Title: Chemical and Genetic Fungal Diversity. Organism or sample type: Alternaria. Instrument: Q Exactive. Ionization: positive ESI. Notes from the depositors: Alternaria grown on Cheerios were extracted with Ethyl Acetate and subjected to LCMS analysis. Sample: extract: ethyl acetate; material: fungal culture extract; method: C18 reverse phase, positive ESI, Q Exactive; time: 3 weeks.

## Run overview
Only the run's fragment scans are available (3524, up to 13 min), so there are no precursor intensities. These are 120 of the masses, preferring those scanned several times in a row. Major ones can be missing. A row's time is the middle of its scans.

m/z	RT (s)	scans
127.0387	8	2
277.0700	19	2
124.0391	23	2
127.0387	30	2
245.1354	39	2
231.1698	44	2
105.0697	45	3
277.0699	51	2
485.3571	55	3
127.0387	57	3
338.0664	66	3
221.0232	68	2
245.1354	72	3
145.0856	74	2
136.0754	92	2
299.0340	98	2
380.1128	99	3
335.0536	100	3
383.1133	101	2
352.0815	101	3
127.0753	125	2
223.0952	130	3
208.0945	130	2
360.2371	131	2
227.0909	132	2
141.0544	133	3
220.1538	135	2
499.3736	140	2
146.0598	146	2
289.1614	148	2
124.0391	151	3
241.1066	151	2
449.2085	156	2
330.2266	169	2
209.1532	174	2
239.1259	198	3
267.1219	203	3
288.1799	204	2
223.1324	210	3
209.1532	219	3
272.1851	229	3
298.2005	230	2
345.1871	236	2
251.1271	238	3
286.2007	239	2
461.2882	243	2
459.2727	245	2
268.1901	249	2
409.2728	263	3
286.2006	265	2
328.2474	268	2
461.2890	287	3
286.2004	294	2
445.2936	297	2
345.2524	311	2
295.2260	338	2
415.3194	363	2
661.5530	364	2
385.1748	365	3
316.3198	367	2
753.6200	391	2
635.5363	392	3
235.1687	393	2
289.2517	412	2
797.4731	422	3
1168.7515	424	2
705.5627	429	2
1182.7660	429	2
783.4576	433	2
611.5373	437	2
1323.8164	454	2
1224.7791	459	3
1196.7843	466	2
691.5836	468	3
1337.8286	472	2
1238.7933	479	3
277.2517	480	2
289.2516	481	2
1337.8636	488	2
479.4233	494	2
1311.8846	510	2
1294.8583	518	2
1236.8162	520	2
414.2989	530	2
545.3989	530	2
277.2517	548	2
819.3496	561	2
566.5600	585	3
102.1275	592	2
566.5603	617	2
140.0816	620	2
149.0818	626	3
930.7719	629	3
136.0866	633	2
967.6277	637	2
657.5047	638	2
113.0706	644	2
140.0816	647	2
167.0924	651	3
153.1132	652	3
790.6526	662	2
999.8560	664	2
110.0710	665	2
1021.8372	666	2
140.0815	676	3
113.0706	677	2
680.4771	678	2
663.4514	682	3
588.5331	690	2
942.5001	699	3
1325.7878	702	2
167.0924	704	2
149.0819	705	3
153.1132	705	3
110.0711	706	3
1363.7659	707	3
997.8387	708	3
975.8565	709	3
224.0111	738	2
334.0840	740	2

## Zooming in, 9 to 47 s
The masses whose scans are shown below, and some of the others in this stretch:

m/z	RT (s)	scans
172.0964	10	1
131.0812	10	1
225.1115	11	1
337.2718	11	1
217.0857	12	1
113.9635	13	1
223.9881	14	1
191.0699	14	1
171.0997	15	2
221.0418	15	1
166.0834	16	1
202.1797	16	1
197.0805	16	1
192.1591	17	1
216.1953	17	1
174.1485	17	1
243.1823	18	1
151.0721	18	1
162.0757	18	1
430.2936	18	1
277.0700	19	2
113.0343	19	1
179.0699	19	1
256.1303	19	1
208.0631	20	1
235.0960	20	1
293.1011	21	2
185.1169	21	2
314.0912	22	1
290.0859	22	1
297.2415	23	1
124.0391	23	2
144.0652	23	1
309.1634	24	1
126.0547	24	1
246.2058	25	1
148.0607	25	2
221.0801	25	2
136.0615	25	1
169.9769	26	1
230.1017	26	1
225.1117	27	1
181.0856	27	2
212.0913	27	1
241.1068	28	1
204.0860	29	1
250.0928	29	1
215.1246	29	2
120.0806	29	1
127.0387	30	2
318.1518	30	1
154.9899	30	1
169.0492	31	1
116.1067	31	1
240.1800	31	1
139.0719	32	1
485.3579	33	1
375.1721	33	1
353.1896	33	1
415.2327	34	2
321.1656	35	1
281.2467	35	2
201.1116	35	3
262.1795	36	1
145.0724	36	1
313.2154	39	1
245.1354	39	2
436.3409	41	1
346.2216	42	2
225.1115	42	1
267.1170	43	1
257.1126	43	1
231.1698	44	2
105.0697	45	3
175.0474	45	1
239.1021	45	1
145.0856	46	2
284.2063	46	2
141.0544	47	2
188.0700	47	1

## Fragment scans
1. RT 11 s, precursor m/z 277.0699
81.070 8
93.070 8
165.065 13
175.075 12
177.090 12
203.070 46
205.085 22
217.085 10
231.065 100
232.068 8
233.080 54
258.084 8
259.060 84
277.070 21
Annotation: Likely formula C14H12O6 ([M+H]+, ion C14H13O6+).
Assigned peaks:
- 277.070 C14H13O6+ (precursor)
- 259.060 C14H11O5+ loss of H2O
- 233.080 C13H13O4+ loss of CO2
- 231.065 C13H11O4+ loss of CH2O2
- 205.085 C12H13O3+ loss of C2O3
- 203.070 C12H11O3+ loss of C2H2O3
- 177.090 C11H13O2+ loss of C3O4
- 175.075 C11H11O2+
- 93.070 C7H9+
- 81.070 C6H9+

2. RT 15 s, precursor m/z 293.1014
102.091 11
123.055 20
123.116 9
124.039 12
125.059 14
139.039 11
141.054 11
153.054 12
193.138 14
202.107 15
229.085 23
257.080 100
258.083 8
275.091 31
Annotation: Likely formula C15H16O6 ([M+H]+, ion C15H17O6+).
Assigned peaks:
- 275.091 C15H15O5+ loss of H2O
- 257.080 C15H13O4+ loss of 2 H2O
- 229.085 C14H13O3+ loss of CH2O2 + H2O
- 153.054 C8H9O3+
- 141.054 C7H9O3+
- 139.039 C7H7O3+
- 125.059 C7H9O2+
Ranked candidates for C15H16O6 [M+H]+:
- Altenuene, COc1cc(O)c2c(c1)C1=CC(O)C(O)CC1(C)OC2=O: 0.14
- other: 0.86

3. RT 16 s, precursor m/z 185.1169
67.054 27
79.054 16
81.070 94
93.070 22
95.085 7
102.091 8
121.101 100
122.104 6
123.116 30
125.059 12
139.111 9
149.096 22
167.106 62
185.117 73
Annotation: Likely formula C10H16O3 ([M+H]+, ion C10H17O3+).
Assigned peaks:
- 185.117 C10H17O3+ (precursor)
- 167.106 C10H15O2+ loss of H2O
- 149.096 C10H13O+ loss of 2 H2O
- 139.111 C9H15O+ loss of CH2O2
- 125.059 C7H9O2+ loss of C3H8O
- 95.085 C7H11+ loss of C3H6O3
- 93.070 C7H9+ loss of C3H8O3
- 81.070 C6H9+
- 79.054 C6H7+
- 67.054 C5H7+

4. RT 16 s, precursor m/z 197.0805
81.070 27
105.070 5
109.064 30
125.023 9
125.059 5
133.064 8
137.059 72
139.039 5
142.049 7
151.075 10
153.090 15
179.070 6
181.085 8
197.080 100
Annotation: Likely formula C10H12O4 ([M+H]+, ion C10H13O4+).
Assigned peaks:
- 197.080 C10H13O4+ (precursor)
- 179.070 C10H11O3+ loss of H2O
- 153.090 C9H13O2+ loss of CO2
- 151.075 C9H11O2+ loss of CH2O2
- 139.039 C7H7O3+ loss of C3H6O
- 137.059 C8H9O2+ loss of C2H4O2
- 133.064 C9H9O+ loss of CH2O2 + H2O
- 125.059 C7H9O2+ loss of C3H4O2
- 125.023 C6H5O3+ loss of C4H8O
- 109.064 C7H9O+ loss of C3H4O3
- 105.070 C8H9+ loss of C2H4O4
- 81.070 C6H9+

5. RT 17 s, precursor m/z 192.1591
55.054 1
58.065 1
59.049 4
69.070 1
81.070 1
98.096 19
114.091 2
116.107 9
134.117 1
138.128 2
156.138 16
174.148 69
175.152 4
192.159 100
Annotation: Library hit: Triisopropanolamine; C9H21NO3; [M+H]+; CC(O)CN(CC(C)O)CC(C)O.
Assigned peaks:
- 192.159 C9H22NO3+ (precursor)
- 174.148 C9H20NO2+ loss of H2O
- 156.138 C9H18NO+ loss of 2 H2O
- 138.128 C9H16N+ loss of 3 H2O
- 116.107 C6H14NO+ loss of C3H8O2
- 114.091 C6H12NO+
- 98.096 C6H12N+
- 81.070 C6H9+
- 59.049 C3H7O+

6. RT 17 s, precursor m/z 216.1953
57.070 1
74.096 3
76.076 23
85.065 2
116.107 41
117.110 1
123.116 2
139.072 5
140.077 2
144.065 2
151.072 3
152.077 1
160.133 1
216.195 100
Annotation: Likely formula C12H25NO2 ([M+H]+, ion C12H26NO2+).
Assigned peaks:
- 216.195 C12H26NO2+ (precursor)
- 116.107 C6H14NO+
- 85.065 C5H9O+
- 76.076 C3H10NO+
- 74.096 C4H12N+

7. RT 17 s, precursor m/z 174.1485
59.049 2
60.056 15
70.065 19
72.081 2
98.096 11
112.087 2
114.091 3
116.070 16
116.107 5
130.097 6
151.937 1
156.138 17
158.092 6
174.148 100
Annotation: The ion is C9H20NO2+.
Assigned peaks:
- 174.148 C9H20NO2+ (precursor)
- 156.138 C9H18NO+ loss of H2O
- 116.107 C6H14NO+ loss of C3H6O
- 116.070 C5H10NO2+ loss of C4H10
- 114.091 C6H12NO+ loss of C3H8O
- 98.096 C6H12N+ loss of C3H8O2
- 72.081 C4H10N+
- 70.065 C4H8N+
- 59.049 C3H7O+

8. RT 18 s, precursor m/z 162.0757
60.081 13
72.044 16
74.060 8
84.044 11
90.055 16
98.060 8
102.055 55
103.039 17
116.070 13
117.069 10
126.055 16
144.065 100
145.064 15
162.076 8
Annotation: Likely formula C6H11NO4 ([M+H]+, ion C6H12NO4+).
Assigned peaks:
- 162.076 C6H12NO4+ (precursor)
- 144.065 C6H10NO3+ loss of H2O
- 126.055 C6H8NO2+ loss of 2 H2O
- 116.070 C5H10NO2+ loss of CH2O2
- 103.039 C4H7O3+ loss of C2H5NO
- 102.055 C4H8NO2+ loss of C2H4O2
- 98.060 C5H8NO+ loss of CH2O2 + H2O
- 90.055 C3H8NO2+ loss of C3H4O2
- 84.044 C4H6NO+ loss of C2H6O3
- 74.060 C3H8NO+ loss of C3H4O3
- 72.044 C3H6NO+ loss of C3H6O3
- 60.081 C3H10N+

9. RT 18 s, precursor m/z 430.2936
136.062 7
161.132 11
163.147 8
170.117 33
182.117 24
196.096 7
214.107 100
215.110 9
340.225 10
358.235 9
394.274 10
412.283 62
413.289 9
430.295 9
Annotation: Level 2: C26H39NO4 | [M+H]+ | CCC(C)c1c(O)c(C(=O)C2C3C(C)CC(C)CC3C=CC2C2(C)OC2C)c(O)n1C.
Assigned peaks:
- 430.295 C26H40NO4+ (precursor)
- 412.283 C26H38NO3+ loss of H2O
- 394.274 C26H36NO2+ loss of 2 H2O
- 340.225 C22H30NO2+ loss of C4H10O2
- 214.107 C10H16NO4+
- 196.096 C10H14NO3+
- 182.117 C10H16NO2+
- 170.117 C9H16NO2+
- 163.147 C12H19+
- 161.132 C12H17+

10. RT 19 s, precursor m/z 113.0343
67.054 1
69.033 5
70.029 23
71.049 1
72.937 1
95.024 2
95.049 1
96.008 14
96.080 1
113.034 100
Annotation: Uracil, C4H4N2O2, [M+H]+, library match (level 2). SMILES O=c1[nH]ccc(=O)[nH]1.
Assigned peaks:
- 113.034 C4H5N2O2+ (precursor)
- 96.008 C4H2NO2+ loss of NH3
- 95.024 C4H3N2O+ loss of H2O
- 70.029 C3H4NO+ loss of HNCO

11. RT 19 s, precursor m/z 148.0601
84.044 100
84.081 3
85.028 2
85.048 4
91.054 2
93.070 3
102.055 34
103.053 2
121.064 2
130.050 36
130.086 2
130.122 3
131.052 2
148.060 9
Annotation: [M+H]+ of glutamic acid (C5H9NO4); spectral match. NC(CCC(=O)O)C(=O)O.
Assigned peaks:
- 148.060 C5H10NO4+ (precursor)
- 130.050 C5H8NO3+ loss of H2O
- 102.055 C4H8NO2+ loss of CH2O2
- 85.028 C4H5O2+ loss of CH5NO2
- 84.044 C4H6NO+ loss of CH2O2 + H2O

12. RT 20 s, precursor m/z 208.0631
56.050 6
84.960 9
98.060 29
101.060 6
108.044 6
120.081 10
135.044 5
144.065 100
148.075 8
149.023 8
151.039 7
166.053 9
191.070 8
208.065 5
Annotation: Likely formula C7H13NO4S ([M+H]+, ion C7H14NO4S+).
Assigned peaks:
- 208.065 C7H14NO4S+ (precursor)
- 166.053 C5H12NO3S+ loss of C2H2O
- 144.065 C6H10NO3+ loss of CH4OS
- 108.044 C6H6NO+
- 101.060 C5H9O2+
- 98.060 C5H8NO+
- 56.050 C3H6N+

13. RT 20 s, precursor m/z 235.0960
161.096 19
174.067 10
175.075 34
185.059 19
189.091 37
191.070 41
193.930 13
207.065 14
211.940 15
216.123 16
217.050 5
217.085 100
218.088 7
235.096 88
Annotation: Likely formula C13H14O4 ([M+H]+, ion C13H15O4+).
Assigned peaks:
- 235.096 C13H15O4+ (precursor)
- 217.085 C13H13O3+ loss of H2O
- 207.065 C11H11O4+ loss of C2H4
- 191.070 C11H11O3+ loss of C2H4O
- 189.091 C12H13O2+ loss of CH2O2
- 185.059 C12H9O2+
- 175.075 C11H11O2+ loss of C2H4O2
- 161.096 C11H13O+ loss of C2H2O3

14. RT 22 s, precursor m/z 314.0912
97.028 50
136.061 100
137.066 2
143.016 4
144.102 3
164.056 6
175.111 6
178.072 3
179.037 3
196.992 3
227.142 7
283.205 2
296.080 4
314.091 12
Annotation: Level 3: C11H15N5O4S | [M+H]+ | 5'-Deoxy-5'-(methylsulfinyl)adenosine or isomer | OC1C(CS(C)=O)OC(n2cnc3c(N)ncnc32)C1O.
Assigned peaks:
- 314.091 C11H16N5O4S+ (precursor)
- 178.072 C7H8N5O+
- 164.056 C6H6N5O+
- 143.016 C6H7O2S+
- 136.061 C5H6N5+
- 97.028 C5H5O2+

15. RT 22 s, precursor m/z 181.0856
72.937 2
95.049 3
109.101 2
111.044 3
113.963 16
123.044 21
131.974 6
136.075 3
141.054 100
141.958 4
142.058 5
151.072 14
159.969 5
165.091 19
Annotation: The ion is C10H13O3+.
Assigned peaks:
- 141.054 C7H9O3+ loss of C3H4
- 123.044 C7H7O2+ loss of C3H6O

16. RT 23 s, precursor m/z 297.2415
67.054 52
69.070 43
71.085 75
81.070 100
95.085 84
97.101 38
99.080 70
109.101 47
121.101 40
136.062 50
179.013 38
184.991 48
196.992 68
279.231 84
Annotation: The ion is C18H33O3+.
Assigned peaks:
- 279.231 C18H31O2+ loss of H2O
- 109.101 C8H13+
- 99.080 C6H11O+
- 97.101 C7H13+
- 95.085 C7H11+
- 81.070 C6H9+
- 71.085 C5H11+
- 69.070 C5H9+
- 67.054 C5H7+

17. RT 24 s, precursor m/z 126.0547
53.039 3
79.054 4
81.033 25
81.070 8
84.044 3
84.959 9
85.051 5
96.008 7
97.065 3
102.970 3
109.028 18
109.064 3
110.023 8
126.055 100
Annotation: The ion is C6H8NO2+.
Assigned peaks:
- 126.055 C6H8NO2+ (precursor)
- 110.023 C5H4NO2+ loss of CH4
- 109.028 C6H5O2+ loss of NH3
- 96.008 C4H2NO2+ loss of C2H6
- 84.044 C4H6NO+ loss of C2H2O
- 81.033 C5H5O+ loss of CH3NO
- 53.039 C4H5+ loss of C2H3NO2

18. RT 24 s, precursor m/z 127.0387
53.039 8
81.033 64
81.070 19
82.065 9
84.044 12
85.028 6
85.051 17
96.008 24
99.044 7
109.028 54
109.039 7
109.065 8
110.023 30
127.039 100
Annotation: The ion is C6H7O3+.
Assigned peaks:
- 127.039 C6H7O3+ (precursor)
- 109.028 C6H5O2+ loss of H2O
- 99.044 C5H7O2+ loss of CO
- 85.028 C4H5O2+ loss of C2H2O
- 81.033 C5H5O+ loss of CH2O2
- 53.039 C4H5+ loss of C2H2O3

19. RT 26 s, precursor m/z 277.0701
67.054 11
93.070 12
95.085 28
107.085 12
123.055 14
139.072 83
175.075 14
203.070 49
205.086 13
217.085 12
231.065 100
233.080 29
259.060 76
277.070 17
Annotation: Likely formula C14H12O6 ([M+H]+, ion C14H13O6+).
Assigned peaks:
- 277.070 C14H13O6+ (precursor)
- 259.060 C14H11O5+ loss of H2O
- 233.080 C13H13O4+ loss of CO2
- 231.065 C13H11O4+ loss of CH2O2
- 205.086 C12H13O3+ loss of C2O3
- 203.070 C12H11O3+ loss of C2H2O3
- 175.075 C11H11O2+
- 93.070 C7H9+
- 67.054 C5H7+

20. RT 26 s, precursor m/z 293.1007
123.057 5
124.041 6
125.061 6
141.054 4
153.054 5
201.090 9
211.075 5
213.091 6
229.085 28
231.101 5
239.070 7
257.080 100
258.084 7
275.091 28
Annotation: Level 3: C15H16O6 | [M+H]+ | Altenuene or isomer | COc1cc(O)c2c(c1)C1=CC(O)C(O)CC1(C)OC2=O.
Assigned peaks:
- 275.091 C15H15O5+ loss of H2O
- 257.080 C15H13O4+ loss of 2 H2O
- 239.070 C15H11O3+ loss of 3 H2O
- 231.101 C14H15O3+ loss of CH2O3
- 229.085 C14H13O3+ loss of CH2O2 + H2O
- 213.091 C14H13O2+ loss of CH4O4
- 211.075 C14H11O2+
- 201.090 C13H13O2+ loss of C2H4O4

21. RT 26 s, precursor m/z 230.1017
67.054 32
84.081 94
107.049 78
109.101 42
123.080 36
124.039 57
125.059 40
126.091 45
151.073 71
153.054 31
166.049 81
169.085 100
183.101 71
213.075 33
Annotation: The ion is C10H16NO5+.
Assigned peaks:
- 213.075 C10H13O5+ loss of NH3
- 169.085 C9H13O3+ loss of CH3NO2
- 166.049 C8H8NO3+
- 153.054 C8H9O3+ loss of C2H7NO2
- 126.091 C7H12NO+
- 125.059 C7H9O2+
- 124.039 C6H6NO2+
- 123.080 C8H11O+
- 109.101 C8H13+
- 107.049 C7H7O+
- 84.081 C5H10N+
- 67.054 C5H7+
Ranked candidates for C10H15NO5 [M+H]+:
- 2-(3-methylbut-2-enoylamino)pentanedioic acid, CC(C)=CC(=O)NC(CCC(=O)O)C(=O)O: 0.05
- 2-(pent-4-enoylamino)pentanedioic acid, C=CCCC(=O)NC(CCC(=O)O)C(=O)O: 0.04
- 2-(2-methylbut-2-enoylamino)pentanedioic acid, CC=C(C)C(=O)NC(CCC(=O)O)C(=O)O: 0.03
- other: 0.88

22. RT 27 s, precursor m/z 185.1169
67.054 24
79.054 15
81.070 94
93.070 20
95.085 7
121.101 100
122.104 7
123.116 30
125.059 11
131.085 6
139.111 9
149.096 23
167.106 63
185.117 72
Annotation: Likely formula C10H16O3 ([M+H]+, ion C10H17O3+).
Assigned peaks:
- 185.117 C10H17O3+ (precursor)
- 167.106 C10H15O2+ loss of H2O
- 149.096 C10H13O+ loss of 2 H2O
- 139.111 C9H15O+ loss of CH2O2
- 131.085 C10H11+ loss of 3 H2O
- 125.059 C7H9O2+ loss of C3H8O
- 95.085 C7H11+ loss of C3H6O3
- 93.070 C7H9+ loss of C3H8O3
- 81.070 C6H9+
- 79.054 C6H7+
- 67.054 C5H7+

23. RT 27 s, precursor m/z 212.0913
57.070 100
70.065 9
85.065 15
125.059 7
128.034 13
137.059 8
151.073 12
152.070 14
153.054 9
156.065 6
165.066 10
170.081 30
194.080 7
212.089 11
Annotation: The ion is C10H14NO4+.
Assigned peaks:
- 212.089 C10H14NO4+ (precursor)
- 194.080 C10H12NO3+ loss of H2O
- 170.081 C8H12NO3+ loss of C2H2O
- 156.065 C7H10NO3+ loss of C3H4O
- 153.054 C8H9O3+ loss of C2H5NO
- 152.070 C8H10NO2+ loss of C2H4O2
- 137.059 C8H9O2+ loss of C2H5NO2
- 128.034 C5H6NO3+ loss of C5H8O
- 125.059 C7H9O2+ loss of C3H5NO2
- 85.065 C5H9O+
- 70.065 C4H8N+
- 57.070 C4H9+

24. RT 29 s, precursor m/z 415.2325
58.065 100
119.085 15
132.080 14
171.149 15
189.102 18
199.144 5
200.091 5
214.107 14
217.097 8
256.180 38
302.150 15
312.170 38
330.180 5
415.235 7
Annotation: [M+H]+ of C22H30N4O4. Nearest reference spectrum Tentoxin, C1(=O)CNC(=O)C(=Cc2ccccc2)N(C)C(=O)C(CC(C)C)NC(=O)C(C)N1C; the fit is partial, so an isomer is as likely.
Assigned peaks:
- 415.235 C22H31N4O4+ (precursor)
- 330.180 C18H24N3O3+ loss of C4H7NO
- 312.170 C18H22N3O2+
- 256.180 C16H22N3+
- 217.097 C12H13N2O2+
- 199.144 C10H19N2O2+
- 189.102 C11H13N2O+
- 171.149 C9H19N2O+
- 132.080 C9H10N+
- 58.065 C3H8N+

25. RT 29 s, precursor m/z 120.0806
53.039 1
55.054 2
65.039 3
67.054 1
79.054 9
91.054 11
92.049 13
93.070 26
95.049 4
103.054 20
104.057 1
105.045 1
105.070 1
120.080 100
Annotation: The ion is C8H10N+.
Assigned peaks:
- 120.080 C8H10N+ (precursor)
- 103.054 C8H7+ loss of NH3
- 93.070 C7H9+ loss of HCN
- 92.049 C6H6N+ loss of C2H4
- 91.054 C7H7+ loss of CH3N
- 79.054 C6H7+ loss of C2H3N
- 65.039 C5H5+ loss of C3H5N
- 55.054 C4H7+ loss of C4H3N
- 53.039 C4H5+ loss of C4H5N

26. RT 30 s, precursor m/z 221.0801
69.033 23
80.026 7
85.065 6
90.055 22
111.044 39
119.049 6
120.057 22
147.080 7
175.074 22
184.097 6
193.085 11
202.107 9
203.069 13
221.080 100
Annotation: The ion is C12H13O4+.
Assigned peaks:
- 221.080 C12H13O4+ (precursor)
- 203.069 C12H11O3+ loss of H2O
- 193.085 C11H13O3+ loss of CO
- 175.074 C11H11O2+ loss of CH2O2
- 147.080 C10H11O+ loss of C2H2O3
- 120.057 C8H8O+•
- 119.049 C8H7O+
- 111.044 C6H7O2+
- 85.065 C5H9O+
- 80.026 C5H4O+•
- 69.033 C4H5O+

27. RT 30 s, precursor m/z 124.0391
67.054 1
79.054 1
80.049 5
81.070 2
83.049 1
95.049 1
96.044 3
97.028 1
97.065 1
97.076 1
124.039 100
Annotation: Likely formula C6H5NO2 ([M+H]+, ion C6H6NO2+).
Assigned peaks:
- 124.039 C6H6NO2+ (precursor)
- 97.028 C5H5O2+ loss of HCN
- 96.044 C5H6NO+ loss of CO
- 80.049 C5H6N+ loss of CO2
Ranked candidates for C6H5NO2 [M+H]+:
- nicotinic acid, O=C(O)c1cccnc1: 0.35
- Isonicotinic acid, O=C(O)c1ccncc1: 0.07
- other: 0.58

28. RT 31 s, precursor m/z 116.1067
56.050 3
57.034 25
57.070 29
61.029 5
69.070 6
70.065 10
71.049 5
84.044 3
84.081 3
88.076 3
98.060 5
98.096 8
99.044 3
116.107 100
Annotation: The ion is C6H14NO+. Possibly formed in the source.
Assigned peaks:
- 116.107 C6H14NO+ (precursor)
- 98.096 C6H12N+ loss of H2O
- 88.076 C4H10NO+ loss of C2H4
- 84.081 C5H10N+ loss of CH4O
- 71.049 C4H7O+ loss of C2H7N
- 70.065 C4H8N+ loss of C2H6O
- 69.070 C5H9+ loss of CH5NO
- 57.070 C4H9+ loss of C2H5NO
- 57.034 C3H5O+ loss of C3H9N
- 56.050 C3H6N+ loss of C3H8O

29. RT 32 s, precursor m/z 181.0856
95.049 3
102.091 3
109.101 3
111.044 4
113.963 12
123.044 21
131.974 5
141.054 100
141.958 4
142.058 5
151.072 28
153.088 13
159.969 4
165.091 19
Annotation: The ion is C10H13O3+.
Assigned peaks:
- 141.054 C7H9O3+ loss of C3H4
- 123.044 C7H7O2+ loss of C3H6O

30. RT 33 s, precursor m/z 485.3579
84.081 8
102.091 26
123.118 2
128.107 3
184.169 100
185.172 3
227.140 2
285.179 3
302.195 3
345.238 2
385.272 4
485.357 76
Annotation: Likely formula C26H48N2O6 ([M+H]+, ion C26H49N2O6+).
Assigned peaks:
- 485.357 C26H49N2O6+ (precursor)
- 385.272 C25H37O3+
- 184.169 C11H22NO+
- 102.091 C5H12NO+
- 84.081 C5H10N+
Ranked candidates for C26H48N2O6 [M+H]+:
- CC1(C)CC(OC(=O)CCC(=O)OC2CC(C)(C)N(CCO)C(C)(C)C2)CC(C)(C)N1CCO: 0.49
- CCON1C(C)(C)CC(OC(=O)CCC(=O)OC2CC(C)(C)N(OCC)C(C)(C)C2)CC1(C)C: 0.05
- other: 0.46

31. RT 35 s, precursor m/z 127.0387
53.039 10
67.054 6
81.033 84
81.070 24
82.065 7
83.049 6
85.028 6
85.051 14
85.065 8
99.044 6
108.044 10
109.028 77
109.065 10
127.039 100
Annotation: The ion is C6H7O3+.
Assigned peaks:
- 127.039 C6H7O3+ (precursor)
- 109.028 C6H5O2+ loss of H2O
- 99.044 C5H7O2+ loss of CO
- 85.028 C4H5O2+ loss of C2H2O
- 83.049 C5H7O+ loss of CO2
- 81.033 C5H5O+ loss of CH2O2
- 53.039 C4H5+ loss of C2H2O3

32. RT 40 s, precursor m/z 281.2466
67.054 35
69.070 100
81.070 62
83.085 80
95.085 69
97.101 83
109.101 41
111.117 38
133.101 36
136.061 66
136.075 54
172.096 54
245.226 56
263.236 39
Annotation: The ion is C18H33O2+.
Assigned peaks:
- 263.236 C18H31O+ loss of H2O
- 245.226 C18H29+ loss of 2 H2O
- 133.101 C10H13+
- 111.117 C8H15+
- 109.101 C8H13+
- 97.101 C7H13+
- 95.085 C7H11+
- 83.085 C6H11+
- 81.070 C6H9+
- 69.070 C5H9+
- 67.054 C5H7+

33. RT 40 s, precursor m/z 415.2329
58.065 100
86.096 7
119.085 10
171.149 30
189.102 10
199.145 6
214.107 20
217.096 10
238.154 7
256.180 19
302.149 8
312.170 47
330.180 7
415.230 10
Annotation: C22H30N4O4, [M+H]+: Tentoxin or an isomer (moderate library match). C1(=O)CNC(=O)C(=Cc2ccccc2)N(C)C(=O)C(CC(C)C)NC(=O)C(C)N1C.
Assigned peaks:
- 415.230 C22H31N4O4+ (precursor)
- 330.180 C18H24N3O3+ loss of C4H7NO
- 312.170 C18H22N3O2+
- 256.180 C16H22N3+
- 238.154 C12H20N3O2+
- 217.096 C12H13N2O2+
- 189.102 C11H13N2O+
- 171.149 C9H19N2O+
- 86.096 C5H12N+
- 58.065 C3H8N+

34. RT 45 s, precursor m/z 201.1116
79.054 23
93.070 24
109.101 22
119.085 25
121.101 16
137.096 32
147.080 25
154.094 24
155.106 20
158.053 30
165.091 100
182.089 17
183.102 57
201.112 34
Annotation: The ion is C10H17O4+.
Assigned peaks:
- 201.112 C10H17O4+ (precursor)
- 183.102 C10H15O3+ loss of H2O
- 165.091 C10H13O2+ loss of 2 H2O
- 155.106 C9H15O2+ loss of CH2O2
- 147.080 C10H11O+ loss of 3 H2O
- 137.096 C9H13O+ loss of CH2O2 + H2O
- 119.085 C9H11+
- 109.101 C8H13+ loss of C2H4O4
- 93.070 C7H9+
- 79.054 C6H7+

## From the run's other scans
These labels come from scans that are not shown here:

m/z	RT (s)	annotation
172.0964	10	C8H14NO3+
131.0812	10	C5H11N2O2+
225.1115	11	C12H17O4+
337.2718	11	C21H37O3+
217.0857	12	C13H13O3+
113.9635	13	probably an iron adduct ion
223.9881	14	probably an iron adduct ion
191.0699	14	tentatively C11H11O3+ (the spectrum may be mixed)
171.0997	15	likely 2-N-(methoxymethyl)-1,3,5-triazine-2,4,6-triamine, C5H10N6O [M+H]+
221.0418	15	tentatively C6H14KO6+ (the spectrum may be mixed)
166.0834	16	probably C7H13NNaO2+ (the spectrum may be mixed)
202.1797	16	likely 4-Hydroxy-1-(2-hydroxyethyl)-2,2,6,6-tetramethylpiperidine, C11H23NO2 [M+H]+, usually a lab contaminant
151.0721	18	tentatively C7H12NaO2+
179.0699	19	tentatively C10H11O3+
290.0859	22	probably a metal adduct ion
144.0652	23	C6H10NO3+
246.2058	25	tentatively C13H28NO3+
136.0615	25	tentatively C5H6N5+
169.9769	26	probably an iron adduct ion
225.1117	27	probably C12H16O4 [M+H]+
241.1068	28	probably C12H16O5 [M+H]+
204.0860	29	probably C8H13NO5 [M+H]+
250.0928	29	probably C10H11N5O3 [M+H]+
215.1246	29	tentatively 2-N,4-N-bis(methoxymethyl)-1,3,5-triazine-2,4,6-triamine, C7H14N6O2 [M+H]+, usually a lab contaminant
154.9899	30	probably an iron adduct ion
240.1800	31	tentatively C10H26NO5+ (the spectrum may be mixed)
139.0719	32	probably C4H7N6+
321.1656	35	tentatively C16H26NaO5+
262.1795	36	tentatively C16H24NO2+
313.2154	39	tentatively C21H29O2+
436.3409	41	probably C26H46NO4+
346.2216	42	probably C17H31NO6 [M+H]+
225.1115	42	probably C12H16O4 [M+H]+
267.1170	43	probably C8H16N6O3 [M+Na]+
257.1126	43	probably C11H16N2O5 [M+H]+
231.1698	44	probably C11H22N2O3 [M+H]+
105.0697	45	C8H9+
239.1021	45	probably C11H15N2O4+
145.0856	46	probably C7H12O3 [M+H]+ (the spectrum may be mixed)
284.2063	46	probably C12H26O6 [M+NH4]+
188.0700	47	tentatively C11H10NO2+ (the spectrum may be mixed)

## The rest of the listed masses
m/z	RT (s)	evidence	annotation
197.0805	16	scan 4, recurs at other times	probably C10H12O4 [M+H]+ (perhaps background, or a peak's tail)
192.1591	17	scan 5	putatively Triisopropanolamine, C9H21NO3 [M+H]+, usually a lab contaminant
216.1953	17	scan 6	probably C12H25NO2 [M+H]+
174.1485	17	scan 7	C9H20NO2+
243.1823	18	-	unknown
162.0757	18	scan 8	probably C6H11NO4 [M+H]+
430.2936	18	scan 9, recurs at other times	putatively CCC(C)c1c(O)c(C(=O)C2C3C(C)CC(C)CC3C=CC2C2(C)OC2C)c(O)n1C, C26H39NO4 [M+H]+ (perhaps background, or a peak's tail)
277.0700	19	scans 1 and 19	probably C14H12O6 [M+H]+
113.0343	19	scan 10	putatively Uracil, C4H4N2O2 [M+H]+
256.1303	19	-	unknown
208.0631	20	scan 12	probably C7H13NO4S [M+H]+
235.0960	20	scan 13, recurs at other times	probably C13H14O4 [M+H]+ (perhaps background, or a peak's tail)
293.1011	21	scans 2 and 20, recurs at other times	tentatively Altenuene or an isomer, C15H16O6 [M+H]+ (perhaps background, or a peak's tail)
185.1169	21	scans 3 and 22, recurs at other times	probably C10H16O3 [M+H]+ (perhaps background, or a peak's tail)
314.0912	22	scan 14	tentatively 5'-Deoxy-5'-(methylsulfinyl)adenosine or an isomer, C11H15N5O4S [M+H]+
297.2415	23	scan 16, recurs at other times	C18H33O3+ (perhaps background, or a peak's tail)
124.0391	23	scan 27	probably C6H5NO2 [M+H]+
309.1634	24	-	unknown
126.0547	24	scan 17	C6H8NO2+
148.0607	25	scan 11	putatively glutamic acid, C5H9NO4 [M+H]+
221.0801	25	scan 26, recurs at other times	C12H13O4+ (perhaps background, or a peak's tail)
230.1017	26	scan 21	C10H16NO5+
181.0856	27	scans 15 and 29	C10H13O3+
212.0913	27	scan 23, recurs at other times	C10H14NO4+ (perhaps background, or a peak's tail)
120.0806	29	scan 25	C8H10N+
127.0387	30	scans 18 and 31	C6H7O3+
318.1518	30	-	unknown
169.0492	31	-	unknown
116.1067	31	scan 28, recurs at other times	C6H14NO+ (perhaps background, or a peak's tail)
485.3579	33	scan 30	probably C26H48N2O6 [M+H]+
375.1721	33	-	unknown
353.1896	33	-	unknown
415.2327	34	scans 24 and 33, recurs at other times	tentatively Tentoxin or an isomer, C22H30N4O4 [M+H]+ (perhaps background, or a peak's tail)
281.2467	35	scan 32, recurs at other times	C18H33O2+ (perhaps background, or a peak's tail)
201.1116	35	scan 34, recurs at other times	C10H17O4+ (perhaps background, or a peak's tail)
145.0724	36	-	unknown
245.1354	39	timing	probably [M+H]+ of the molecule that gives 267.1170 (C8H16N6O3)
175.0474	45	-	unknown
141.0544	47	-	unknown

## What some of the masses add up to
- At 43 s, 2 masses probably come from one molecule, C8H16N6O3: 267.1170 [M+Na]+ and 245.1354 [M+H]+.